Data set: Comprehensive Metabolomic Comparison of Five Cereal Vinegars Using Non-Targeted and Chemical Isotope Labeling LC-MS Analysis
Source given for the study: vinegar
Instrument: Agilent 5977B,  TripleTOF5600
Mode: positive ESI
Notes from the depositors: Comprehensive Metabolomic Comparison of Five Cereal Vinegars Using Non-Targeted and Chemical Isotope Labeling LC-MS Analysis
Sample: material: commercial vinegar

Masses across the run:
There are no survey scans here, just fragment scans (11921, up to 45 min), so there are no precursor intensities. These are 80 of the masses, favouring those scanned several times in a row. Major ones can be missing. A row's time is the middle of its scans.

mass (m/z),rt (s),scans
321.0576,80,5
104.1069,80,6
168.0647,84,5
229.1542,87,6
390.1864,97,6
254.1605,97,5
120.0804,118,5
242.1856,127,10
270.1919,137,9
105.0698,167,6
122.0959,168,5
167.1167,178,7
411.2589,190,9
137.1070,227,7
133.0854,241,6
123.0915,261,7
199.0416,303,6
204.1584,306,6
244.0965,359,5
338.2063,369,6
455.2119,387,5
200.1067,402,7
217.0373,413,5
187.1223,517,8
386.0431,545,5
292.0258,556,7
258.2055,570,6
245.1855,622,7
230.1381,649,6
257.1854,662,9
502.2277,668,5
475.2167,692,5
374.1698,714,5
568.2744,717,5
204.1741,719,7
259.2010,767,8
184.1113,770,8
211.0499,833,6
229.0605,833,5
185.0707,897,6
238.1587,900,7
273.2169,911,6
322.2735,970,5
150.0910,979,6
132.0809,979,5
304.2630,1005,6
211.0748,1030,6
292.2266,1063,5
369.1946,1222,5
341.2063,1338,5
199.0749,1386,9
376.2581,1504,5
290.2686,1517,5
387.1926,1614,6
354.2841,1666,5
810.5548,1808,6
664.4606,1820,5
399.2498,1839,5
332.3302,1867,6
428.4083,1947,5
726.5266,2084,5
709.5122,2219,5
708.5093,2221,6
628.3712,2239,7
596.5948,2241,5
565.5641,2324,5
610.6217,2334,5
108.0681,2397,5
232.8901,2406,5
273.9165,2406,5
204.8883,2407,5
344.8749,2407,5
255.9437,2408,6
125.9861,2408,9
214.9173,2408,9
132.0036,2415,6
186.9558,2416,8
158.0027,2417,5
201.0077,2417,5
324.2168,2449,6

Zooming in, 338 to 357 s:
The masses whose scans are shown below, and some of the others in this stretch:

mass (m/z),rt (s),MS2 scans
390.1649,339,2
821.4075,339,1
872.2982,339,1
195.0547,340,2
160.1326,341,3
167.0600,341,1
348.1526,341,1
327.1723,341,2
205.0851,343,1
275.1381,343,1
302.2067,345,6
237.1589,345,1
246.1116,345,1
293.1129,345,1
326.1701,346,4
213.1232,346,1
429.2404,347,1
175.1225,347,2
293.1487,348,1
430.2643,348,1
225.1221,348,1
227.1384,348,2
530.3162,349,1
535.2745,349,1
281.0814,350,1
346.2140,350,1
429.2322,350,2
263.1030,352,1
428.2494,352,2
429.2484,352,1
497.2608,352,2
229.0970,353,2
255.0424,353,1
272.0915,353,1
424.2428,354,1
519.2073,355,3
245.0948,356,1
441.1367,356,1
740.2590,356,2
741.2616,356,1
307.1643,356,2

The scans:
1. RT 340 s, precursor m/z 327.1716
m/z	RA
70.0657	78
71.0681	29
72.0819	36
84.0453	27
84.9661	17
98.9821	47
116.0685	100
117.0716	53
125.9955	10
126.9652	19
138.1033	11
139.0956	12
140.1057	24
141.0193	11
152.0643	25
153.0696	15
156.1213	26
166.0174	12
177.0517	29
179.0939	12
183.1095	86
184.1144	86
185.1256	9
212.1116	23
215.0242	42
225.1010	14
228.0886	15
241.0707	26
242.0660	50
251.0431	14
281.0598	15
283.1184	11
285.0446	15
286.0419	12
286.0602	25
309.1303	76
Small ions: 84.0453 C4H6NO+, 72.0819 C4H10N+, 70.0657 C4H8N+. Often a marker: 84.0453 (glutamate or glutamine fragment), 70.0657 (proline immonium); isomers are possible.

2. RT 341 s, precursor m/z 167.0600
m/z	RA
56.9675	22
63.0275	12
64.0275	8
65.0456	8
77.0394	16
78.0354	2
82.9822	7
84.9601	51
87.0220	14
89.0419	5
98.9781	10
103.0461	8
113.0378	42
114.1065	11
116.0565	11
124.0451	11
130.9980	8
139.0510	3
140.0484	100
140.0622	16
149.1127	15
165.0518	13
Best ion formula, uncertain: C11H7N2+.

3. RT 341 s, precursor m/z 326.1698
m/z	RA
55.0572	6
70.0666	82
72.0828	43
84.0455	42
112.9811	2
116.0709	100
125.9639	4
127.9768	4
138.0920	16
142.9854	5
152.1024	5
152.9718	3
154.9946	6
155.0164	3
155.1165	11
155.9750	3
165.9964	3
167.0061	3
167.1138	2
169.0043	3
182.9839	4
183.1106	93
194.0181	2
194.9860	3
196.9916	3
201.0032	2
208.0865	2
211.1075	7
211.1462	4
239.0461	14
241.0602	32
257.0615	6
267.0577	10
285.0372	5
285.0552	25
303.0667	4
Best ion formula, uncertain: C15H24N3O5+. This scan alone may not settle the call.

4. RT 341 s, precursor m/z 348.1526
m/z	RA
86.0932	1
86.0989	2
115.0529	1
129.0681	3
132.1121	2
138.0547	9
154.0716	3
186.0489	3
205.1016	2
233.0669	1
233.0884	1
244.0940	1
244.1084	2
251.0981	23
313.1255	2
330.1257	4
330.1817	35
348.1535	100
Ion formula C15H23N3NaO5+; adduct and structure open. Another ion of the same compound would help confirm this.

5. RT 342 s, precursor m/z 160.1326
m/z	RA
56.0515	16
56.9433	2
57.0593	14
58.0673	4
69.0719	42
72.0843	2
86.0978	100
Best ion formula, uncertain: C8H18NO2+. The call may need more than this one scan.

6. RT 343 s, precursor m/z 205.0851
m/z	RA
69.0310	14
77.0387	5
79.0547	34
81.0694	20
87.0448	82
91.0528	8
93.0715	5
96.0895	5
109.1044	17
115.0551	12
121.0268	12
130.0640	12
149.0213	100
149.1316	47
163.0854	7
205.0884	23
Best ion formula, uncertain: C12H13O3+. The call may need more than this one scan. Much of the strong signal is not assigned to this ion.

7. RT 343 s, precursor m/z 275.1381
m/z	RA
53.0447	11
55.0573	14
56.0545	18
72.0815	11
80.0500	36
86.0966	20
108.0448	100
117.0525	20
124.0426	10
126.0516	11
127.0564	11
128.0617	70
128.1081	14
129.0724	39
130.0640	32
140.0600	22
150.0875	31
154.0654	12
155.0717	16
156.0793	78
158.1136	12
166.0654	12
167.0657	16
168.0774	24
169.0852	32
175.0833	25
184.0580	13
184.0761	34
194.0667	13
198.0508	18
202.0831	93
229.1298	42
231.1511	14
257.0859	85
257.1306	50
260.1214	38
Mass differences fit C3H9NO2 to 184.0761. Small ions: 128.1081 C7H14NO+, 86.0966 C5H12N+, 80.0500 C5H6N+, 72.0815 C4H10N+.

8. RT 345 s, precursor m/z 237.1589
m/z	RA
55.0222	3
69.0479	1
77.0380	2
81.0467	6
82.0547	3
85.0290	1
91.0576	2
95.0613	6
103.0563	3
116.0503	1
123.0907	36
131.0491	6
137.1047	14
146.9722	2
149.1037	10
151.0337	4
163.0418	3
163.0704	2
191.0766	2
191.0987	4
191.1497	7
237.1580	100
C13H21N2O2+; most likely C13H20N2O2 as [M+H]+. No structure assigned.

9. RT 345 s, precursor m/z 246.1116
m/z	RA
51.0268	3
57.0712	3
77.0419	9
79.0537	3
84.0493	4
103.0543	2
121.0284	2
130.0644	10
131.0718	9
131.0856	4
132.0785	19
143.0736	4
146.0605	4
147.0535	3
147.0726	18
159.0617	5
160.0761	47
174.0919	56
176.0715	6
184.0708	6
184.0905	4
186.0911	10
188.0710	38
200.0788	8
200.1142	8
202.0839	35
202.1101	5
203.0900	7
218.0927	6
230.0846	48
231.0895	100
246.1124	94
Ion formula C14H16NO3+; adduct and structure open. (p = 1.00).
Fragment ions: 246.1124: precursor; 231.0895: C13H13NO3+•; 188.0710: C11H10NO2+ loss of C3H6O; 186.0911: C12H12NO+ loss of C2H4O2; 176.0715: C10H10NO2+ loss of C4H6O; 174.0919: C11H12NO+ loss of C3H4O2; 160.0761: C10H10NO+ loss of C4H6O2; 130.0644: C9H8N+

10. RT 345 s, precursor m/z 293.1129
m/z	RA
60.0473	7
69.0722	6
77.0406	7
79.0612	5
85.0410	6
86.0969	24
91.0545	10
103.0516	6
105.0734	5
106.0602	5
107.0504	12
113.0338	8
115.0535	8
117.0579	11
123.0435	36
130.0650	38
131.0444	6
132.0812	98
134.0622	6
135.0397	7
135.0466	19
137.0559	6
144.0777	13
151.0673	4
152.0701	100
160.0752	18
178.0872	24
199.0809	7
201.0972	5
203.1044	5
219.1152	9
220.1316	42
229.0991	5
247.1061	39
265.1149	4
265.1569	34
Small ions: 132.0812 C9H10N+, 130.0650 C9H8N+, 113.0338 C4H5N2O2+, 91.0545 C7H7+, 86.0969 C5H12N+. Often a marker: 130.0650 (indole methylene), 86.0969 (leucine or isoleucine immonium); isomers are possible.

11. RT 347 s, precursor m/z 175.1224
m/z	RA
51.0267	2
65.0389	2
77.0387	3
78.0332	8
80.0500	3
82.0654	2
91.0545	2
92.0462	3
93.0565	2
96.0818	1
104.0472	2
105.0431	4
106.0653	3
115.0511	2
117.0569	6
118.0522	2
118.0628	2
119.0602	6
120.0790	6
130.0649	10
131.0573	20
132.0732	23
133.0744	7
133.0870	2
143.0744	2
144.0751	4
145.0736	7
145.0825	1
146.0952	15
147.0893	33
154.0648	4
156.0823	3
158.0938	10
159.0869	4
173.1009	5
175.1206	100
Mass differences fit C2H7N to 130.0649, C4H8 to 119.0602. Small ions: 130.0649 C9H8N+, 119.0602 C7H7N2+, 106.0653 C7H8N+, 91.0545 C7H7+, 82.0654 C5H8N+, 80.0500 C5H6N+, 77.0387 C6H5+, 65.0389 C5H5+. Often a marker: 130.0649 (indole methylene); isomers are possible.

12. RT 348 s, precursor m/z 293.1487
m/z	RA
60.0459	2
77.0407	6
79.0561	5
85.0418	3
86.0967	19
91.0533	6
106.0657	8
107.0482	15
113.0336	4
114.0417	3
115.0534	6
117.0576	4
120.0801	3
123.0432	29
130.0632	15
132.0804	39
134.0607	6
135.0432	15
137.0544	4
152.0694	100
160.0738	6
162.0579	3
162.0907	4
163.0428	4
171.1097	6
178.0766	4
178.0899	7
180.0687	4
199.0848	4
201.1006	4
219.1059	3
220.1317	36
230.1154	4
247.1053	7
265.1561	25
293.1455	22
C15H21N2O4+; most likely C15H20N2O4 as [M+H]+. No structure assigned. (p = 0.87).
Fragment ions: 265.1561: C14H21N2O3+ loss of CO; 162.0907: C10H12NO+; 135.0432: C8H7O2+; 134.0607: C8H8NO+; 132.0804: C9H10N+; 123.0432: C7H7O2+; 115.0534: C9H7+; 113.0336: C4H5N2O2+; 107.0482: C7H7O+; 106.0657: C7H8N+; 91.0533: C7H7+; 86.0967: C5H12N+

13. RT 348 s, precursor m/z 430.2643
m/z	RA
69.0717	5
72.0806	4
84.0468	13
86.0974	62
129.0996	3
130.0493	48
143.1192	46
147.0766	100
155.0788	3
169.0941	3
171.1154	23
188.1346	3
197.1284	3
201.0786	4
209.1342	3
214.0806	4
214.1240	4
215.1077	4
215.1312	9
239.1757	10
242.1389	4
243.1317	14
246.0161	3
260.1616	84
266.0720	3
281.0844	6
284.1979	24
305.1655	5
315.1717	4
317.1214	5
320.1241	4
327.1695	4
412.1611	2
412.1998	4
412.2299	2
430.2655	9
C19H36N5O6+; most likely C19H35N5O6 as [M+H]+. No structure assigned. (p = 0.95). Class: Polypeptides.
Fragment ions: 430.2655: precursor; 315.1717: C18H23N2O3+; 284.1979: C14H26N3O3+; 260.1616: C11H22N3O4+; 243.1317: C6H19N4O6+; 239.1757: C13H23N2O2+; 215.1077: C14H15O2+; 147.0766: C5H11N2O3+; 130.0493: C5H8NO3+; 86.0974: C5H12N+; 72.0806: C4H10N+
Candidates for C19H35N5O6 [M+H]+, with the chance of each: 0.09 CC(C)CC(NC(=O)C(NC(=O)C(C)N)C(C)C)C(=O)NC(CCC(N)=O)C(=O)O (in silico); 0.03 CCC(C)C(NC(=O)C(NC(=O)C(C)N)C(C)C)C(=O)NC(CCC(N)=O)C(=O)O (in silico); 0.88 not listed

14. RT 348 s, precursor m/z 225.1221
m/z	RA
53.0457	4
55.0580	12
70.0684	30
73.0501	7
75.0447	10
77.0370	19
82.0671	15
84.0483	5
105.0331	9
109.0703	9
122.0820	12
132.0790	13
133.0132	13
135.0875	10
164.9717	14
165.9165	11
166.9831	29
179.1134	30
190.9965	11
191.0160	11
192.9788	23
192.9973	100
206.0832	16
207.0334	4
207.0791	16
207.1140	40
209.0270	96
Best ion formula, uncertain: C11H17N2O3+. Much of the strong signal is not assigned to this ion.

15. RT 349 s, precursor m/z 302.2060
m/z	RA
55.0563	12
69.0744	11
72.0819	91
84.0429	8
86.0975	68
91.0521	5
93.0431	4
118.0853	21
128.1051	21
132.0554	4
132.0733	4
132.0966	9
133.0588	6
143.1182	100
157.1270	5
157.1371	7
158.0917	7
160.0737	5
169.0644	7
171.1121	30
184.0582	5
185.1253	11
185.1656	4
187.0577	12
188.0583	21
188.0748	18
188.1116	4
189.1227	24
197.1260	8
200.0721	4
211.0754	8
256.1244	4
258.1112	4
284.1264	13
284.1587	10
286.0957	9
Best ion formula, uncertain: C14H28N3O4+. (p = 0.57).
Fragment ions: 189.1227: C8H17N2O3+; 171.1121: C8H15N2O2+; 158.0917: C6H12N3O2+; 143.1182: C7H15N2O+; 132.0554: C7H6N3+; 118.0853: C5H12NO2+; 86.0975: C5H12N+; 72.0819: C4H10N+
Candidates for C14H27N3O4 [M+H]+, with the chance of each: 0.15 Ala-Val-Leu, CC(C)CC(NC(=O)C(NC(=O)C(C)N)C(C)C)C(=O)O; 0.08 Val-Ala-Ile, CCC(C)C(NC(=O)C(C)NC(=O)C(N)C(C)C)C(=O)O; 0.08 Ile-Ala-Val, CCC(C)C(N)C(=O)NC(C)C(=O)NC(C(=O)O)C(C)C; 0.06 Ala-Val-Ile, CCC(C)C(NC(=O)C(NC(=O)C(C)N)C(C)C)C(=O)O; 0.63 not listed

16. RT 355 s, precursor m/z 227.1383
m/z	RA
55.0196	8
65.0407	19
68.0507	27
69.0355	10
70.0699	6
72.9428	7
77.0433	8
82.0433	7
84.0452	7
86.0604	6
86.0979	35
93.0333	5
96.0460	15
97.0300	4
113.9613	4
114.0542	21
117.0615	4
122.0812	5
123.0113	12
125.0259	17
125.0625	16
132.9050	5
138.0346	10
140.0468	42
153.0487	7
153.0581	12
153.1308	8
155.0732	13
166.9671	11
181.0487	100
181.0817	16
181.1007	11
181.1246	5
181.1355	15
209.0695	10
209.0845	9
Best ion formula, uncertain: C11H19N2O3+. Much of the strong signal is not assigned to this ion.

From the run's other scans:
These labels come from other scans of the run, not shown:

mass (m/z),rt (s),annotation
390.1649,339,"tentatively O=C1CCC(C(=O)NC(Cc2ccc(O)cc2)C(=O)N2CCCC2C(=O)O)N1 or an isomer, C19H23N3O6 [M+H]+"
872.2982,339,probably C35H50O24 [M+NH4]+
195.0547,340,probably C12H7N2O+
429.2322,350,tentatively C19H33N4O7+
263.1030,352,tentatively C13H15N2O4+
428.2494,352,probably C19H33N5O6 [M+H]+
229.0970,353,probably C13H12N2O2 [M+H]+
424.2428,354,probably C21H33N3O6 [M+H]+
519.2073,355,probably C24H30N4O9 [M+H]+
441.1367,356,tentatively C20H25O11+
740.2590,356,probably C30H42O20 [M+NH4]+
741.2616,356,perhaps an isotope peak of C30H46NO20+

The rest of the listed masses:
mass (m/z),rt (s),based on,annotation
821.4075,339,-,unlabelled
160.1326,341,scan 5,tentatively C8H18NO2+
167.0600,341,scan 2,tentatively C11H7N2+
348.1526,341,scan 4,probably C15H23N3NaO5+
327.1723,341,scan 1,unlabelled
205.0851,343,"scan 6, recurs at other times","tentatively C12H13O3+ (the spectrum may be mixed) (perhaps background, or a peak's tail)"
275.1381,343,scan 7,unlabelled
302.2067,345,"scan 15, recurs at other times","tentatively C14H28N3O4+ (perhaps background, or a peak's tail)"
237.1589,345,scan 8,probably C13H20N2O2 [M+H]+
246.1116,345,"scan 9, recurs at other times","C14H16NO3+ (perhaps background, or a peak's tail)"
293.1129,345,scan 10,unlabelled
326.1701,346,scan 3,tentatively C15H24N3O5+
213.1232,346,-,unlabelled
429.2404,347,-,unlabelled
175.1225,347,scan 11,unlabelled
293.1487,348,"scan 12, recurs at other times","probably C15H20N2O4 [M+H]+ (perhaps background, or a peak's tail)"
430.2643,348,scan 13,probably C19H35N5O6 [M+H]+
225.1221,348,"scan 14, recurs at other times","tentatively C11H17N2O3+ (the spectrum may be mixed) (perhaps background, or a peak's tail)"
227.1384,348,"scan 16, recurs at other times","tentatively C11H19N2O3+ (the spectrum may be mixed) (perhaps background, or a peak's tail)"
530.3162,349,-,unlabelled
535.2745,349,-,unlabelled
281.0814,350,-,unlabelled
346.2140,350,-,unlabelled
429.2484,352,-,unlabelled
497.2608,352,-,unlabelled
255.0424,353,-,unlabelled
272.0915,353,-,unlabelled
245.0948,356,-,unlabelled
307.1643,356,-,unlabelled